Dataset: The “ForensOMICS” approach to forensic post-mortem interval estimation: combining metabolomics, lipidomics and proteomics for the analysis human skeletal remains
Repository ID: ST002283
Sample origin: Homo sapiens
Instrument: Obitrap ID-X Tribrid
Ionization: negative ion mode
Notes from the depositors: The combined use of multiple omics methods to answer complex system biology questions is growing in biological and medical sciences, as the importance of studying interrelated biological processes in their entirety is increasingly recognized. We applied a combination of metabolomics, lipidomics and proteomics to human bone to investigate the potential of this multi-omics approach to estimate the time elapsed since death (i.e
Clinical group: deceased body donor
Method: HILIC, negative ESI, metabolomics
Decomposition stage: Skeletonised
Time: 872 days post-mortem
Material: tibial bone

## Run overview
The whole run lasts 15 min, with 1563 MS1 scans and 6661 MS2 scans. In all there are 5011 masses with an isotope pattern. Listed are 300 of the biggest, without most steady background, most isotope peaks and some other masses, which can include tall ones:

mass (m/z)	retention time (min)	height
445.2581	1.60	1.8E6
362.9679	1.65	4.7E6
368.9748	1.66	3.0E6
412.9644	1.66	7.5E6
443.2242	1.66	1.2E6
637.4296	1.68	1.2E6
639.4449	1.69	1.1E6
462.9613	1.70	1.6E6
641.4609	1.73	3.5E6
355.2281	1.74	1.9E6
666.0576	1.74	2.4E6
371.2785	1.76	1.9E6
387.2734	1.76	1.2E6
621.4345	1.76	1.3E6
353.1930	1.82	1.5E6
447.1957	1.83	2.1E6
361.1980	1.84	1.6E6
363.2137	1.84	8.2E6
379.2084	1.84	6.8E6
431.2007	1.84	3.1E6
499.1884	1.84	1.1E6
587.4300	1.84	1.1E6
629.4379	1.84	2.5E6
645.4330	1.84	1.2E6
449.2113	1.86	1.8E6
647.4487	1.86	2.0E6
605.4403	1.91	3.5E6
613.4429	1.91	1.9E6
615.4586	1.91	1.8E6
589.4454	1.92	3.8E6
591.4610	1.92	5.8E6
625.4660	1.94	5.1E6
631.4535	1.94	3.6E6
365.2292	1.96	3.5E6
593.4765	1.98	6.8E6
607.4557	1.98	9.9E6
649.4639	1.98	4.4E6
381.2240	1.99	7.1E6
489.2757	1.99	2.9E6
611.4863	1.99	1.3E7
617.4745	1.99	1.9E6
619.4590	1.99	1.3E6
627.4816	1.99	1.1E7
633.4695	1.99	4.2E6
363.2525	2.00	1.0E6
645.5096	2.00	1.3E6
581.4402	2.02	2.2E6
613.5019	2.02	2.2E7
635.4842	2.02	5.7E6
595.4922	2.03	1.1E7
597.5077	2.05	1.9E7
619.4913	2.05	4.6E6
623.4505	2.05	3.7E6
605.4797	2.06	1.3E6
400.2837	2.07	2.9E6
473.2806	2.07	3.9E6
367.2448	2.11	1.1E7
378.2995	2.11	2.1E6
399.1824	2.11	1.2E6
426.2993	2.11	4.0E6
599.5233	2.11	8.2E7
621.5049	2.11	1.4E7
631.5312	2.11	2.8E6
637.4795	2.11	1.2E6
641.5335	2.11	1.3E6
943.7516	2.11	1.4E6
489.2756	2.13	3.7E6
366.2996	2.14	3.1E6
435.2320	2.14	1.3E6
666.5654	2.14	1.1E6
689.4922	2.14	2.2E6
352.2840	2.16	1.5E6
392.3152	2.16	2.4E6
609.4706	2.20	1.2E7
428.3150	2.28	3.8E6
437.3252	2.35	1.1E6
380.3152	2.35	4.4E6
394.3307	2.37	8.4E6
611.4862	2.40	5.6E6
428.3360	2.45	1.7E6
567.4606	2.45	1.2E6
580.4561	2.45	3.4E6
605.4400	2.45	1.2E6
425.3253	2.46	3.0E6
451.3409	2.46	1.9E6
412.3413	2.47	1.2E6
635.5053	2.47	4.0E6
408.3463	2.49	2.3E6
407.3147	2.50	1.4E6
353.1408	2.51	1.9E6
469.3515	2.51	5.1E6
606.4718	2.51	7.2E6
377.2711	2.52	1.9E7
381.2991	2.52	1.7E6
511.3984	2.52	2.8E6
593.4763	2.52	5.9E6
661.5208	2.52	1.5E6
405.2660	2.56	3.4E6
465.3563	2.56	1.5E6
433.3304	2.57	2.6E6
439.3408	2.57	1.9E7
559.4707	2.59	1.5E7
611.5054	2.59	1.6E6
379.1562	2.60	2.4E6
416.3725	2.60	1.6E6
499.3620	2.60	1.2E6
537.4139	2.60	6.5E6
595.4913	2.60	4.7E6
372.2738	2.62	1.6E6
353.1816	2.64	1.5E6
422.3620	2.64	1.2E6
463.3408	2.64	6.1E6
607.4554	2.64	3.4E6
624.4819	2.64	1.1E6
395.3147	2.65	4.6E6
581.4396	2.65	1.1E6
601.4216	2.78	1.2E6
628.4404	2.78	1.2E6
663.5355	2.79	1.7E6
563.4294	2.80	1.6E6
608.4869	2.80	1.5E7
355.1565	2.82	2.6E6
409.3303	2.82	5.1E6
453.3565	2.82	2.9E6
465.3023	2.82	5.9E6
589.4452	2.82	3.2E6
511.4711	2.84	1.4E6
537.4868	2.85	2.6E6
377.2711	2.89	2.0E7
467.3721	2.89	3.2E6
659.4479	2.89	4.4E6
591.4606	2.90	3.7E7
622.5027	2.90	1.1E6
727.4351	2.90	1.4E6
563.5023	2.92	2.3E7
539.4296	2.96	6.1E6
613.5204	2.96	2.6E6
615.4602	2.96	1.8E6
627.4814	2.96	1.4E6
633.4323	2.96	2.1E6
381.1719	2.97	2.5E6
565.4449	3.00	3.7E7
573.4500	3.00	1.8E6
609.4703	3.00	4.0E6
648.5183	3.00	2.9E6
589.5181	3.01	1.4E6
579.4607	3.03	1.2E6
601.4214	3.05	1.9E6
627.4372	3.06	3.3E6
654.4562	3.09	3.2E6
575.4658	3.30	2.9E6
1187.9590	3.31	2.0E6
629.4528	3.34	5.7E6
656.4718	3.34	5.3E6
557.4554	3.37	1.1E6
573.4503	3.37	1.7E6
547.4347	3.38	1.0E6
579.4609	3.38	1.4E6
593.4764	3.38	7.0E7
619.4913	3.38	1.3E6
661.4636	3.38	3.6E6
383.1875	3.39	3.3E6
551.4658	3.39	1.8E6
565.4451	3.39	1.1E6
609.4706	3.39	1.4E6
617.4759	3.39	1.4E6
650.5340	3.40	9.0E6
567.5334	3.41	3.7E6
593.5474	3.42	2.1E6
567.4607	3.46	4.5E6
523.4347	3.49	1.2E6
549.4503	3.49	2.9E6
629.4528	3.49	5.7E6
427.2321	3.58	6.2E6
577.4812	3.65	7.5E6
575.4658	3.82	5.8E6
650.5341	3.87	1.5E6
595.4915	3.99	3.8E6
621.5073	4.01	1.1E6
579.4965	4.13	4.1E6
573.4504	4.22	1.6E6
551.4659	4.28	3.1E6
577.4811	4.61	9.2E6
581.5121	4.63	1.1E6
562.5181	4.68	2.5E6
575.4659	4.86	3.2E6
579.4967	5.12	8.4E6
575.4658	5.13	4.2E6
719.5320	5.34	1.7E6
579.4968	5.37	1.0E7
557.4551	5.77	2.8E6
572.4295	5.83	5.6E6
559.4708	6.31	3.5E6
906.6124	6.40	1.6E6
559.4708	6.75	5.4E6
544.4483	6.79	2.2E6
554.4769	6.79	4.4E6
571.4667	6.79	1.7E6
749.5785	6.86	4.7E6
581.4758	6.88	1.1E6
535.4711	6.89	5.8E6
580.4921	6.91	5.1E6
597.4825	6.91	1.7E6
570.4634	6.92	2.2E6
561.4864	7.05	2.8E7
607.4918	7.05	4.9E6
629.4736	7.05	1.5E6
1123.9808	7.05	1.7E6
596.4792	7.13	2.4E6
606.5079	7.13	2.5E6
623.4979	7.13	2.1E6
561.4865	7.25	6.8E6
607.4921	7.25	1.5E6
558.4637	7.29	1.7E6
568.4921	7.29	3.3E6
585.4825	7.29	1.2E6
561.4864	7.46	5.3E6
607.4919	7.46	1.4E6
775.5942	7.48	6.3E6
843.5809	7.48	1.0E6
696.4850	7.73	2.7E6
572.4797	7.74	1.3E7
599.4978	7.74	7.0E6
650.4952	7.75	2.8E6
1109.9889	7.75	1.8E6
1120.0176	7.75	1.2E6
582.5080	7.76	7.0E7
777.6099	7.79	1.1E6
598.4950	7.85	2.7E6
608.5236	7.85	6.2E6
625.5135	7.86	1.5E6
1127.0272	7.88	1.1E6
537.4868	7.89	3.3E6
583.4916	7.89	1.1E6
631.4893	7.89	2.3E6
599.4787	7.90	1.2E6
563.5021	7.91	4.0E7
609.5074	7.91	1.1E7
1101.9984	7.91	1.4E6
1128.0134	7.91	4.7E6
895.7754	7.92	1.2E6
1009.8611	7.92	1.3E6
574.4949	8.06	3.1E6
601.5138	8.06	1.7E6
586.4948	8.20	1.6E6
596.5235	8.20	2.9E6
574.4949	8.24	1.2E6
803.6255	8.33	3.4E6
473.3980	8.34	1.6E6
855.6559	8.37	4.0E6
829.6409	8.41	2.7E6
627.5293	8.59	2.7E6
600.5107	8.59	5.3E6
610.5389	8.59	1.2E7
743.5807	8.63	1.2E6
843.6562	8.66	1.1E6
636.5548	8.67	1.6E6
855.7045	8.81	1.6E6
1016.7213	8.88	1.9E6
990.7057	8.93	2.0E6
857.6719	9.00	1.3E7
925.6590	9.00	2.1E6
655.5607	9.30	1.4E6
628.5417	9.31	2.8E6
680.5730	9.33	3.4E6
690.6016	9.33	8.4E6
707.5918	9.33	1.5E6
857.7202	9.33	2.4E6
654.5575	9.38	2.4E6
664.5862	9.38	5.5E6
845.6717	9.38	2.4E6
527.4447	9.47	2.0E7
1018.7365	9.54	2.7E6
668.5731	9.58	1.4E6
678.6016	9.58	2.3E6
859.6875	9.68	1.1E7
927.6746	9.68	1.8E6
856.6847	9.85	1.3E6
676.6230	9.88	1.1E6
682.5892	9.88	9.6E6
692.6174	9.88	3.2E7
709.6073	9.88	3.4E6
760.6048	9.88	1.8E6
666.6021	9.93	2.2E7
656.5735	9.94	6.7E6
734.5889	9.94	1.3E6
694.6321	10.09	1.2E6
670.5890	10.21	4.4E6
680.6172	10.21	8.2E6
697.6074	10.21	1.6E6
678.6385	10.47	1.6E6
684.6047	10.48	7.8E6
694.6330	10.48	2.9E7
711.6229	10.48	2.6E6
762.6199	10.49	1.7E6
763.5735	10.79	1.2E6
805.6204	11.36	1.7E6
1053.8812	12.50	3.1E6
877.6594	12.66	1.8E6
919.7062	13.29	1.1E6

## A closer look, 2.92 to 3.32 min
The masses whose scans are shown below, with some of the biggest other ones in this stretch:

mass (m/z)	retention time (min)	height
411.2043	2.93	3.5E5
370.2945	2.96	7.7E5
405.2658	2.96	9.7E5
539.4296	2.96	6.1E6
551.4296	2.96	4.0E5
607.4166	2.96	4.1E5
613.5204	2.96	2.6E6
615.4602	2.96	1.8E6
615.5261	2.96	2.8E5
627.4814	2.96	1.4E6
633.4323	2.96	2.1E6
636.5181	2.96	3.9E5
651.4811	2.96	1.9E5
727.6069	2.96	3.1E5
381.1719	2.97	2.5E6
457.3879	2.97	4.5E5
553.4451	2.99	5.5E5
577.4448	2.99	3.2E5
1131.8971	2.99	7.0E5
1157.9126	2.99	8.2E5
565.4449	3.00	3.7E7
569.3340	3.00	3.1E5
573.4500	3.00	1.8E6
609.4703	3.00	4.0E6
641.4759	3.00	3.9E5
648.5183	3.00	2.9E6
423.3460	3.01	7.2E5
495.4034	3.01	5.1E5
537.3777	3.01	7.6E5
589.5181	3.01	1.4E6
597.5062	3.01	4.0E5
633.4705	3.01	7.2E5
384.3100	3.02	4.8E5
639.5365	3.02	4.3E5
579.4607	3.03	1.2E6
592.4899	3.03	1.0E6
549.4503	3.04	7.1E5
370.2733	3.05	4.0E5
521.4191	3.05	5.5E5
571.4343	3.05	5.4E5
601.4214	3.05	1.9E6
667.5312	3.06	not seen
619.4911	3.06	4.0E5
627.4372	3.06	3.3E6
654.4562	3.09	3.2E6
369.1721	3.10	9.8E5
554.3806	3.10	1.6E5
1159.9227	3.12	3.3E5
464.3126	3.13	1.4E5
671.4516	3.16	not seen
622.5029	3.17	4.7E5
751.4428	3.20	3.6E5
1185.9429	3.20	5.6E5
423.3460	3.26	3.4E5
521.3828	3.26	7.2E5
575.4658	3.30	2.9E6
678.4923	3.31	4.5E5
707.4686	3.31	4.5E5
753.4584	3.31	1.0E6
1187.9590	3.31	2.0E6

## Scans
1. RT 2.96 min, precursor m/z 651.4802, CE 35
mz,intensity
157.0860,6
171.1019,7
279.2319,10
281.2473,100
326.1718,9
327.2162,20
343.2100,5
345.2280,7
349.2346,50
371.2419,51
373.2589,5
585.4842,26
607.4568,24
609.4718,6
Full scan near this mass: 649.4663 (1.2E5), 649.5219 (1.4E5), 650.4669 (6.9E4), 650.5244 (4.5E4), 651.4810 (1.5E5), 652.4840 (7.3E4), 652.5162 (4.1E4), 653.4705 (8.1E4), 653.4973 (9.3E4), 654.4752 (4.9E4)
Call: Tentative composition C38H67O8-. This ion alone may not settle the call.
Peak assignments: 157.0860 C8H13O3- | 171.1019 C9H15O3- | 279.2319 C18H31O2- | 281.2473 C18H33O2- | 327.2162 C18H31O5- | 343.2100 C18H31O6- | 345.2280 C18H33O6- | 349.2346 C21H33O4- | 371.2419 C20H35O6- | 373.2589 C20H37O6- | 607.4568 C36H63O7- (loss of C2H4O) | 609.4718 C36H65O7- (loss of C2H2O)

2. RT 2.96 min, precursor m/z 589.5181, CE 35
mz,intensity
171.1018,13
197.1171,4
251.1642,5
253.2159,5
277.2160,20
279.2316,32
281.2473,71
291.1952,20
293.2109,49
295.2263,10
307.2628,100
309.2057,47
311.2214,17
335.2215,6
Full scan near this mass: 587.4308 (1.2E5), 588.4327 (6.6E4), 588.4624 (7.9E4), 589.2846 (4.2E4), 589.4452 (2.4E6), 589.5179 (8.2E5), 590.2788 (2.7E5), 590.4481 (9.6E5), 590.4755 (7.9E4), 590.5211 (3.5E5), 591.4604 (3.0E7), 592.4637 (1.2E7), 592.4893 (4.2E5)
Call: Ion C38H69O4-, likely [M-H]- of C38H70O4; structure open. Likely class: Fatty Acyls. The spectrum may be mixed.
Candidates for C38H70O4 [M-H]-, with the chance of each: 9-[(11Z,14Z)-icosa-11,14-dienoyl]oxyoctadecanoic acid, CCCCCC=CCC=CCCCCCCCCCC(=O)OC(CCCCCCCCC)CCCCCCCC(=O)O (0.06) | 10-[(11Z,14Z)-icosa-11,14-dienoyl]oxyoctadecanoic acid, CCCCCC=CCC=CCCCCCCCCCC(=O)OC(CCCCCCCC)CCCCCCCCC(=O)O (0.04) | 8-[(11Z,14Z)-icosa-11,14-dienoyl]oxyoctadecanoic acid, CCCCCC=CCC=CCCCCCCCCCC(=O)OC(CCCCCCCCCC)CCCCCCC(=O)O (0.04) | 12-[(11Z,14Z)-icosa-11,14-dienoyl]oxyoctadecanoic acid, CCCCCC=CCC=CCCCCCCCCCC(=O)OC(CCCCCC)CCCCCCCCCCC(=O)O (0.04) | 13-[(11Z,14Z)-icosa-11,14-dienoyl]oxyoctadecanoic acid, CCCCCC=CCC=CCCCCCCCCCC(=O)OC(CCCCC)CCCCCCCCCCCC(=O)O (0.03) | not listed (0.79)
Peak assignments: 171.1018 C9H15O3- | 197.1171 C11H17O3- | 251.1642 C15H23O3- | 253.2159 C16H29O2- | 277.2160 C18H29O2- | 279.2316 C18H31O2- | 281.2473 C18H33O2- | 291.1952 C18H27O3- | 293.2109 C18H29O3- | 295.2263 C18H31O3- | 307.2628 C20H35O2- | 309.2057 C18H29O4- | 311.2214 C18H31O4- | 335.2215 C20H31O4-

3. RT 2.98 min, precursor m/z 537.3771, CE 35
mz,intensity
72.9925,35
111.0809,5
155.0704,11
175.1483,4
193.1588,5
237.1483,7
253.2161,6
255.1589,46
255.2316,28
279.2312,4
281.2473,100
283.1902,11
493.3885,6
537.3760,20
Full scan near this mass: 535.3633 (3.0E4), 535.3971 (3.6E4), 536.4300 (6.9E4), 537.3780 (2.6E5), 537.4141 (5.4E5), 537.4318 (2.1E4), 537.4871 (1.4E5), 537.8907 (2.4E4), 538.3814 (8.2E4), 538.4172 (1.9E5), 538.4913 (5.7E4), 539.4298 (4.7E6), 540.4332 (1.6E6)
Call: Candidate ion formulas, none certain: C31H53O7- 0.75. If right, neutral C31H54O7, [M-H]-. Under C31H53O7-: peaks explained: 493.3885 C30H53O5-, 283.1902 C16H27O4-, 281.2473 C18H33O2-, 255.2316 C16H31O2-, 255.1589 C14H23O4-, 253.2161 C16H29O2-, 237.1483 C14H21O3-, 193.1588 C13H21O-, 155.0704 C8H11O3-, 111.0809 C7H11O-, 72.9925 C2HO3-. The spectrum may be mixed.

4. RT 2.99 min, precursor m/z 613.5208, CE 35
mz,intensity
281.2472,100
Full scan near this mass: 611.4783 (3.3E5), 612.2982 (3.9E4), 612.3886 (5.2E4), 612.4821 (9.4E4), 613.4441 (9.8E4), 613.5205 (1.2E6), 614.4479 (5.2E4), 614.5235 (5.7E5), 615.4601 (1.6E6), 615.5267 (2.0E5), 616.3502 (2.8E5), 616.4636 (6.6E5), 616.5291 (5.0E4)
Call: Tentative composition C40H69O4-.
Peak assignments: 281.2472 C18H33O2-

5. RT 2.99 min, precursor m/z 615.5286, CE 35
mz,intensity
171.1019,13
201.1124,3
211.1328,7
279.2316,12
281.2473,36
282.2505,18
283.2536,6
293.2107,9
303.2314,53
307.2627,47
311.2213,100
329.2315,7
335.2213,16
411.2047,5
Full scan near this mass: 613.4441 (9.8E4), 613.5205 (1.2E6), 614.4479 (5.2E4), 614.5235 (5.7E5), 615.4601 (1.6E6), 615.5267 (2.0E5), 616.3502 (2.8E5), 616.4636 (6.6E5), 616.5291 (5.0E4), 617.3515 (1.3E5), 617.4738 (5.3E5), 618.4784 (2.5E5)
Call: Candidate ion formulas, none certain: C35H71N2O6- 0.25. The spectrum may be mixed.

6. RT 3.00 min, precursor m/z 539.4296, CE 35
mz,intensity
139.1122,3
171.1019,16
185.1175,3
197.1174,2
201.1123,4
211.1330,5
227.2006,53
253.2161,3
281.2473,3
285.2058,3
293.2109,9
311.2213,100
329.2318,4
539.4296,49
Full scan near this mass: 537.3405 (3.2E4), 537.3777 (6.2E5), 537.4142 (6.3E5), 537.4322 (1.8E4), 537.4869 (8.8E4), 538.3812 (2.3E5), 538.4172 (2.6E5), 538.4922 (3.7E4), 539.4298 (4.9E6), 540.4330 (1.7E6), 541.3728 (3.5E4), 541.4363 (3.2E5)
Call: Ion formula C32H59O6-; adduct and structure open. Likely class: Fatty Acyls.
Peak assignments: 171.1019 C9H15O3- | 201.1123 C10H17O4- | 211.1330 C12H19O3- | 227.2006 C14H27O2- | 293.2109 C18H29O3- | 311.2213 C18H31O4- | 329.2318 C18H33O5- | 539.4296 precursor

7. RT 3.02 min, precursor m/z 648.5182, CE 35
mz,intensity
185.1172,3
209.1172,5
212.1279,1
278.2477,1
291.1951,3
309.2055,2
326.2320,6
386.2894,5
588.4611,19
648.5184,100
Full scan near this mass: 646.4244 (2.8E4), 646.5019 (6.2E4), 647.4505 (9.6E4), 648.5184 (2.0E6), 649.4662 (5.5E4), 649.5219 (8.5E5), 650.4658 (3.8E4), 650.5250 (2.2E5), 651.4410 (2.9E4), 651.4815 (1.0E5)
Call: Candidate ion formulas, none certain: C39H70NO6- 0.78. If right, neutral C39H71NO6, [M-H]-. Under C39H70NO6-: fragment formulas: 588.4611 C36H62NO5-, 386.2894 C21H40NO5-, 326.2320 C18H32NO4-, 309.2055 C18H29O4-, 291.1951 C18H27O3-, 278.2477 C18H32NO-, 209.1172 C12H17O3-, 185.1172 C10H17O3-.

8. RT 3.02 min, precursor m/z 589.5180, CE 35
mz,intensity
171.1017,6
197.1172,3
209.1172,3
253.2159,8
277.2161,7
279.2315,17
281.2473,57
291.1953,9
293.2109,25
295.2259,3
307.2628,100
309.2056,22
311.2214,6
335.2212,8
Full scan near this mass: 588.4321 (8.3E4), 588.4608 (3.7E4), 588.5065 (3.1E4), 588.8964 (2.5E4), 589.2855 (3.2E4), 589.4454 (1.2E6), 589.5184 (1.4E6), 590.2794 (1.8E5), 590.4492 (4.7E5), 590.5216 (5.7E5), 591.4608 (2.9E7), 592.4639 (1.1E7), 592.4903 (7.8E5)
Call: Ion formula C38H69O4-; adduct and structure open.
Peak assignments: 171.1017 C9H15O3- | 253.2159 C16H29O2- | 277.2161 C18H29O2- | 279.2315 C18H31O2- | 281.2473 C18H33O2- | 291.1953 C18H27O3- | 293.2109 C18H29O3- | 307.2628 C20H35O2- | 309.2056 C18H29O4- | 311.2214 C18H31O4- | 335.2212 C20H31O4-

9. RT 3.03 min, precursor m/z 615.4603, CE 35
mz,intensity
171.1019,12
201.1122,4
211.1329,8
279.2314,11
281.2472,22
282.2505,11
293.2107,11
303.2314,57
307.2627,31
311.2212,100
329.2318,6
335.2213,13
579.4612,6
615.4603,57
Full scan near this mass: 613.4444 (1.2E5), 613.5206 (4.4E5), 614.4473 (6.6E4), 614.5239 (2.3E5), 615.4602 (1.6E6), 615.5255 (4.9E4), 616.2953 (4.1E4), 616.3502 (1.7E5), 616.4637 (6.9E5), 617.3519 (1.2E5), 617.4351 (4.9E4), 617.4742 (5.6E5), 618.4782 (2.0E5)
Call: Tentative composition C38H63O6-.
Peak assignments: 171.1019 C9H15O3- | 211.1329 C12H19O3- | 279.2314 C18H31O2- | 281.2472 C18H33O2- | 293.2107 C18H29O3- | 303.2314 C20H31O2- | 307.2627 C20H35O2- | 311.2212 C18H31O4- | 329.2318 C18H33O5- | 335.2213 C20H31O4- | 615.4603 precursor

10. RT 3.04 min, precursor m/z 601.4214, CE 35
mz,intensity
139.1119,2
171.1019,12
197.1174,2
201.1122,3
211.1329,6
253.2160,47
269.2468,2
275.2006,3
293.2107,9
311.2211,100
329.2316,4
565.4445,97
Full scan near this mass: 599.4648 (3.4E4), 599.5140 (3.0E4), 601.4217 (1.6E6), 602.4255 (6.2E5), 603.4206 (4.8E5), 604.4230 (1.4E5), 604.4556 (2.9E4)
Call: Tentative composition C34H62ClO6-.
Peak assignments: 171.1019 C9H15O3- | 211.1329 C12H19O3- | 253.2160 C16H29O2- | 293.2107 C18H29O3- | 311.2211 C18H31O4- | 565.4445 C34H61O6- (loss of HCl)

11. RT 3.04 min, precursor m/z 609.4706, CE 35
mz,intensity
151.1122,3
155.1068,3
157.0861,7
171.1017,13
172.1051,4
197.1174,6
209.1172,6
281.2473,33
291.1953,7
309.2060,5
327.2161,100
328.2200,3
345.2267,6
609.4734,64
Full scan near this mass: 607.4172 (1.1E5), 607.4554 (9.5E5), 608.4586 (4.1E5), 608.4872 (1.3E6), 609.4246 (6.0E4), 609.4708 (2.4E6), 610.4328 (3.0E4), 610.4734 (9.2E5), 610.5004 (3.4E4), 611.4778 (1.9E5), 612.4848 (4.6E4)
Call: Tentative composition C36H65O7-.
Peak assignments: 157.0861 C8H13O3- | 171.1017 C9H15O3- | 197.1174 C11H17O3- | 209.1172 C12H17O3- | 281.2473 C18H33O2- | 291.1953 C18H27O3- | 309.2060 C18H29O4- | 327.2161 C18H31O5- | 345.2267 C18H33O6- | 609.4734 precursor

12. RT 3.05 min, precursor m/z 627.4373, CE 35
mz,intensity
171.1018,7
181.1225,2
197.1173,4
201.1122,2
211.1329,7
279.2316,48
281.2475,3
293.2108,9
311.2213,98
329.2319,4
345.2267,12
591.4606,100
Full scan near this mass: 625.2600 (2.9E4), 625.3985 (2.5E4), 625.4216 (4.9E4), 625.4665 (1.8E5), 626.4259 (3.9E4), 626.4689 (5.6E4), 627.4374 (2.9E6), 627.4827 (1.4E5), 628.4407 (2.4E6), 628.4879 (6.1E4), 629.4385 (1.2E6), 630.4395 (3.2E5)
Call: Tentative composition C36H64ClO6-. This ion alone may not settle the call.
Peak assignments: 171.1018 C9H15O3- | 211.1329 C12H19O3- | 279.2316 C18H31O2- | 293.2108 C18H29O3- | 311.2213 C18H31O4- | 329.2319 C18H33O5- | 345.2267 C18H33O6- | 591.4606 C36H63O6- (loss of HCl)

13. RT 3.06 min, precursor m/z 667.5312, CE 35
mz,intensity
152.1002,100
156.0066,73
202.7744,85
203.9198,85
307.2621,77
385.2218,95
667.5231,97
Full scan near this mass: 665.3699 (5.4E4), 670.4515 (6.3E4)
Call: Tentative composition C43H71O5-. Much of the strong signal is not assigned to this ion.

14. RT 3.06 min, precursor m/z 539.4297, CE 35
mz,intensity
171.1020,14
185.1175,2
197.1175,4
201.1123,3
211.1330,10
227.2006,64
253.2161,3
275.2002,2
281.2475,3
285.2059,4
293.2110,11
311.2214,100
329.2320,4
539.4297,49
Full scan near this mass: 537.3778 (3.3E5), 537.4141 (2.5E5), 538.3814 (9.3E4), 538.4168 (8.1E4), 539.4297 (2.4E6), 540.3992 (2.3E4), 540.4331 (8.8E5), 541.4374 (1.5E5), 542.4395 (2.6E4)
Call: Ion formula C32H59O6-; adduct and structure open. Likely class: Fatty Acyls.
Peak assignments: 171.1020 C9H15O3- | 211.1330 C12H19O3- | 227.2006 C14H27O2- | 285.2059 C16H29O4- | 293.2110 C18H29O3- | 311.2214 C18H31O4- | 539.4297 precursor

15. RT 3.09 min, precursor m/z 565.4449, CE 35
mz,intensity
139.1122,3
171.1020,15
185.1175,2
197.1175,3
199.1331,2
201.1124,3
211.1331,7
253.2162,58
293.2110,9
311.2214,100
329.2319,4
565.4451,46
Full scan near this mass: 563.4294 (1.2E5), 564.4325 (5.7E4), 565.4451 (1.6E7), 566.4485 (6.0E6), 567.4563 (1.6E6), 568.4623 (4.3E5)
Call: Ion formula C34H61O6-; adduct and structure open.
Peak assignments: 171.1020 C9H15O3- | 211.1331 C12H19O3- | 253.2162 C16H29O2- | 293.2110 C18H29O3- | 311.2214 C18H31O4- | 565.4451 precursor

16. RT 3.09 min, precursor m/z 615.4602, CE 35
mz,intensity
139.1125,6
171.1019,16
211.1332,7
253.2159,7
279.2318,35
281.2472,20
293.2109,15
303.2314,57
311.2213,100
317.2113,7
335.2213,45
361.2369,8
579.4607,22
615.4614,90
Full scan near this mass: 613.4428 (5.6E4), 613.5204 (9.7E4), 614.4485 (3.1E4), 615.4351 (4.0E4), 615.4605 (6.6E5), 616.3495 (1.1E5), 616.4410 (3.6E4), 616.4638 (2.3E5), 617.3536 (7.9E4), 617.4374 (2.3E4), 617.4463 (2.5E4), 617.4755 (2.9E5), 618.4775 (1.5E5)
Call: Ion formula C36H64NaO6-; adduct and structure open. Likely class: Fatty Acyls. This ion alone may not settle the call.
Peak assignments: 139.1125 C9H15O- | 171.1019 C9H15O3- | 211.1332 C12H19O3- | 615.4614 precursor

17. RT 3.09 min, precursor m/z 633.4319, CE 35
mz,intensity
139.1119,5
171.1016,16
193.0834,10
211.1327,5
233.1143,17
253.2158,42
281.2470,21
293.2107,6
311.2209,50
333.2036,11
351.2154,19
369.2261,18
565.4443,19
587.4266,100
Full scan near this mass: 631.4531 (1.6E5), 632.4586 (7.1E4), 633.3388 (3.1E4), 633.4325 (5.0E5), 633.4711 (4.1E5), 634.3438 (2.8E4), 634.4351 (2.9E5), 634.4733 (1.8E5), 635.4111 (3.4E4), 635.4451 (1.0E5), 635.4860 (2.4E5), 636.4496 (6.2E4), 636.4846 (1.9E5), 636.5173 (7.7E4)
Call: Ion formula C35H62NaO8-; adduct and structure open. Likely class: Fatty Acyls. This ion alone may not settle the call.
Peak assignments: 139.1119 C9H15O- | 171.1016 C9H15O3- | 193.0834 C9H14NaO3- | 233.1143 C12H18NaO3- | 587.4266 C34H60NaO6- (loss of CH2O2)

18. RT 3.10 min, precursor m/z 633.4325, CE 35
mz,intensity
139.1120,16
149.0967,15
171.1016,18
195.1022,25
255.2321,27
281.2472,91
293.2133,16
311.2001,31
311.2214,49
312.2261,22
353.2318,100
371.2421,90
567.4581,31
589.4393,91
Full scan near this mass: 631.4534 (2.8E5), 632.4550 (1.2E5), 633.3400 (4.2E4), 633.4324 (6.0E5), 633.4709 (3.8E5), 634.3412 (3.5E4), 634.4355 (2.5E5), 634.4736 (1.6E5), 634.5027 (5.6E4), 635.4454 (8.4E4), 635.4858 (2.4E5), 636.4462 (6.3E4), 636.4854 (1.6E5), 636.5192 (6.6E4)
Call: Ion formula C35H62NaO8-; adduct and structure open. Likely class: Fatty Acyls. This ion alone may not settle the call.
Peak assignments: 139.1120 C9H15O- | 149.0967 C10H13O- | 171.1016 C9H15O3- | 195.1022 C11H15O3- | 255.2321 C16H31O2- | 293.2133 C18H29O3- | 589.4393 C34H62NaO6- (loss of CO2)

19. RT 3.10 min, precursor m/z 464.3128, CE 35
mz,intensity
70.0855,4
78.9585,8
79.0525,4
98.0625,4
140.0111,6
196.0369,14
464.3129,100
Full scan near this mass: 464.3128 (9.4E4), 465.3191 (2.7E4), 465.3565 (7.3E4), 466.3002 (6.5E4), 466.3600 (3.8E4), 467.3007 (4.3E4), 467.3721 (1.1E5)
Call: Tentative composition C23H47NO6P-.
Peak assignments: 78.9585 O3P- | 140.0111 C2H7NO4P- | 196.0369 C5H11NO5P- | 464.3129 precursor

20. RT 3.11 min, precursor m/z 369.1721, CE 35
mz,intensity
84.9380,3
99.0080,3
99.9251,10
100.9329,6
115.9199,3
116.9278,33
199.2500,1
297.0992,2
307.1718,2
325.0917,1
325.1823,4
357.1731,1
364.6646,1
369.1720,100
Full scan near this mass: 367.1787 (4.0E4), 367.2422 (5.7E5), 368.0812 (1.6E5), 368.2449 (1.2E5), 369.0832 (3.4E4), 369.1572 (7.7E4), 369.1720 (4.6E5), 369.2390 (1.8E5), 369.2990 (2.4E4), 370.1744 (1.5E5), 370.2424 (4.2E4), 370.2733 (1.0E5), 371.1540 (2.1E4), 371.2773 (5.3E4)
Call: Ion formula C22H25O5-; adduct and structure open. A better scan would help confirm this.

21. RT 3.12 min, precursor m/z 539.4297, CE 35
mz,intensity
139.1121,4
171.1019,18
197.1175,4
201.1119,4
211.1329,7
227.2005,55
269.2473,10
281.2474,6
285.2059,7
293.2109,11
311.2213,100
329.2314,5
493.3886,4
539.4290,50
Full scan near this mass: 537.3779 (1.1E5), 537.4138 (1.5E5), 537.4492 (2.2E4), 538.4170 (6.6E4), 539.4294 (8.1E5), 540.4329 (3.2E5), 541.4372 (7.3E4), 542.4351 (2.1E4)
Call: Ion formula C32H59O6-; adduct and structure open. Likely class: Fatty Acyls.
Peak assignments: 139.1121 C9H15O- | 171.1019 C9H15O3- | 197.1175 C11H17O3- | 211.1329 C12H19O3- | 227.2005 C14H27O2- | 269.2473 C17H33O2- | 281.2474 C18H33O2- | 285.2059 C16H29O4- | 293.2109 C18H29O3- | 311.2213 C18H31O4- | 329.2314 C18H33O5- | 493.3886 C30H53O5- (loss of C2H6O) | 539.4290 precursor

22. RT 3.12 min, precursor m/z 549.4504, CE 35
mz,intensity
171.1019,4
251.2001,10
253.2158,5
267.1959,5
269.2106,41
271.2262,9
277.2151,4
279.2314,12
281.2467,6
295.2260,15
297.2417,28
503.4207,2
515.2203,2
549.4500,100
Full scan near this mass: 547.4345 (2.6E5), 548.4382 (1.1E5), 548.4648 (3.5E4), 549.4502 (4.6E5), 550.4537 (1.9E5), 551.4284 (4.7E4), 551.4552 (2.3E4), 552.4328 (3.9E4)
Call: Ion C34H61O5-, likely [M-H]- of C34H62O5; structure open.
Peak assignments: 171.1019 C9H15O3- | 251.2001 C16H27O2- | 253.2158 C16H29O2- | 267.1959 C16H27O3- | 269.2106 C16H29O3- | 271.2262 C16H31O3- | 277.2151 C18H29O2- | 279.2314 C18H31O2- | 281.2467 C18H33O2- | 295.2260 C18H31O3- | 297.2417 C18H33O3- | 549.4500 precursor

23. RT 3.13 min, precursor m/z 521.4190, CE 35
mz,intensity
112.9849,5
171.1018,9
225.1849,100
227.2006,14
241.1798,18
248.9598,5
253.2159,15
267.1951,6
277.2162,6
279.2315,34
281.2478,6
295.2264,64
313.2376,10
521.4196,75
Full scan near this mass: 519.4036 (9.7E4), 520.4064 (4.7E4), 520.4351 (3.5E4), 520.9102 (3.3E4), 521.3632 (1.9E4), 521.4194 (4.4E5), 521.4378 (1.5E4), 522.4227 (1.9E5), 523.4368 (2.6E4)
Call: Ion formula C32H57O5-; adduct and structure open. Likely class: Fatty Acyls.
Peak assignments: 171.1018 C9H15O3- | 225.1849 C14H25O2- | 227.2006 C14H27O2- | 241.1798 C14H25O3- | 253.2159 C16H29O2- | 267.1951 C16H27O3- | 277.2162 C18H29O2- | 279.2315 C18H31O2- | 281.2478 C18H33O2- | 295.2264 C18H31O3- | 313.2376 C18H33O4- | 521.4196 precursor

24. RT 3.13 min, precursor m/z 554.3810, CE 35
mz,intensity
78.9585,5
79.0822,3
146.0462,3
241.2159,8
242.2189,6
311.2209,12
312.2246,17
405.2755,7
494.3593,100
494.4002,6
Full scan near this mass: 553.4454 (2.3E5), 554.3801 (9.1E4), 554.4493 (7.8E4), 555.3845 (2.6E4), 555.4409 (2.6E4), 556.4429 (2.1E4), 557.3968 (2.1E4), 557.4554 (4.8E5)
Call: Tentatively the lipid LPC O-18:0 (C26H56NO6P, [M+HCOO]-). A better scan would help confirm this.
Peak assignments: 78.9585 O3P- | 241.2159 C15H29O2- | 405.2755 C21H42O5P- | 494.3593 C25H53NO6P- (loss of C2H4O2)

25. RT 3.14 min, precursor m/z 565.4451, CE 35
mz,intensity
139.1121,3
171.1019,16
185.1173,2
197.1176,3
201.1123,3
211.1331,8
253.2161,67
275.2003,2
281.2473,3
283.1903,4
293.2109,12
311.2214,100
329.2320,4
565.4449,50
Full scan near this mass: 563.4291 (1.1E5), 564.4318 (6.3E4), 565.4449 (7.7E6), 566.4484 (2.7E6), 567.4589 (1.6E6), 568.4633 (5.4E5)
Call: Ion formula C34H61O6-; adduct and structure open. Likely class: Fatty Acyls.
Peak assignments: 171.1019 C9H15O3- | 211.1331 C12H19O3- | 253.2161 C16H29O2- | 293.2109 C18H29O3- | 311.2214 C18H31O4- | 329.2320 C18H33O5- | 565.4449 precursor

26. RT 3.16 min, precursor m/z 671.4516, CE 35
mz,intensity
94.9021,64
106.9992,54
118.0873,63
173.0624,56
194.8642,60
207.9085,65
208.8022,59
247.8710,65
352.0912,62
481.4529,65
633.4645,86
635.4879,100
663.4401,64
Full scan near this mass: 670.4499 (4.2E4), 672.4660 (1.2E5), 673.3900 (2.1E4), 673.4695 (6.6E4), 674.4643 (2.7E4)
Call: Ion formula C38H62F3O6-; adduct and structure open. This ion alone may not settle the call. Much of the strong signal is not assigned to this ion.

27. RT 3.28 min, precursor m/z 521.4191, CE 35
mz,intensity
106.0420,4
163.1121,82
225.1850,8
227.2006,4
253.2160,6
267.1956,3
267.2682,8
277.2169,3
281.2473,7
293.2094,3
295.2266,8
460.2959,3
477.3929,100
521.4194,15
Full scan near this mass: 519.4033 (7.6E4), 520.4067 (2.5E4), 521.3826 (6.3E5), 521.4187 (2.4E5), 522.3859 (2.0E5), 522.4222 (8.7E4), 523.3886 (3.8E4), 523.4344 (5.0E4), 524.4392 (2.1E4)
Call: Ion C32H57O5-, likely [M-H]- of C32H58O5; structure open. Likely class: Fatty Acyls. A better scan would help confirm this. The spectrum may be mixed.
Peak assignments: 163.1121 C11H15O- | 225.1850 C14H25O2- | 253.2160 C16H29O2- | 267.2682 C18H35O- | 281.2473 C18H33O2- | 295.2266 C18H31O3- | 477.3929 C30H53O4- (loss of C2H4O) | 521.4194 precursor

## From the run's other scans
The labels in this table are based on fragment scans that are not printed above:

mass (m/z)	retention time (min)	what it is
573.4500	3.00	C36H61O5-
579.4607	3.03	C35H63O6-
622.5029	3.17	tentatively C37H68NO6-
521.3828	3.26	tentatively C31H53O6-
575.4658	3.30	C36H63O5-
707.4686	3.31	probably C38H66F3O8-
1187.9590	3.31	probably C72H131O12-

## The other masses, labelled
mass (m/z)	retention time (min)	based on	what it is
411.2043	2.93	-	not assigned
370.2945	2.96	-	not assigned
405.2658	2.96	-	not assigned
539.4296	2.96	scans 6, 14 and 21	C32H59O6-
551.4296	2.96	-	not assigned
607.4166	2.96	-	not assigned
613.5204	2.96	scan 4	tentatively C40H69O4-
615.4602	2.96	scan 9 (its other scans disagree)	tentatively C38H63O6-
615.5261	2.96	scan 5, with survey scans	probably an isotope peak of 613.5204
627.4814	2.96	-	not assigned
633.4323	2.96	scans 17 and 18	probably C35H62NaO8-
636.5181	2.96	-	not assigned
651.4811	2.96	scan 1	tentatively C38H67O8-
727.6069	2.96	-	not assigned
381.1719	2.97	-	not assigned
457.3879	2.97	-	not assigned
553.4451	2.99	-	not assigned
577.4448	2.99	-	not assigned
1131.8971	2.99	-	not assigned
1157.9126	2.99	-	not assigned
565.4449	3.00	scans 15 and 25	C34H61O6-
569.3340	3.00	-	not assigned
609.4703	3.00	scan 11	tentatively C36H65O7-
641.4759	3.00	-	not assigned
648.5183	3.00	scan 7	not assigned
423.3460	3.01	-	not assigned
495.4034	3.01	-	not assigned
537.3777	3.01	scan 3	not assigned
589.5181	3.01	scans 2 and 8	probably C38H70O4 [M-H]- (the spectrum may be mixed)
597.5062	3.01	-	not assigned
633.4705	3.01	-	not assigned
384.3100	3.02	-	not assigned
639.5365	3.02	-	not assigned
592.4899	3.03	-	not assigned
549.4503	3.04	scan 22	probably C34H62O5 [M-H]-
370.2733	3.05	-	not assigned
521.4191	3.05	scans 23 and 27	probably C32H58O5 [M-H]- (the spectrum may be mixed)
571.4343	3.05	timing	probably [M+Na-2H]- of the molecule that gives 549.4503 (C34H62O5)
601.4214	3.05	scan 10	tentatively C34H62ClO6-
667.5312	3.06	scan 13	tentatively C43H71O5- (the spectrum may be mixed) (not in the survey scan, so doubtful)
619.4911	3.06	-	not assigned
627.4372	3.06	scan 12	tentatively C36H64ClO6-
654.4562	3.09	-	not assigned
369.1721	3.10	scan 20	probably C22H25O5-
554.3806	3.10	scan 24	tentatively LPC O-18:0, C26H56NO6P [M+HCOO]-
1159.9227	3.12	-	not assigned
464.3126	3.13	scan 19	tentatively C23H47NO6P-
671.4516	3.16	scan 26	probably C38H62F3O6- (the spectrum may be mixed) (not in the survey scan, so doubtful)
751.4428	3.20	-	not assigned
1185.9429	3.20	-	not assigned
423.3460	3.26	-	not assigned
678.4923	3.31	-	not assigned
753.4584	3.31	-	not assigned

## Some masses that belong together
- At 3.04 min, 2 masses probably come from one molecule, C34H62O5: 549.4503 [M-H]- and 571.4343 [M+Na-2H]-.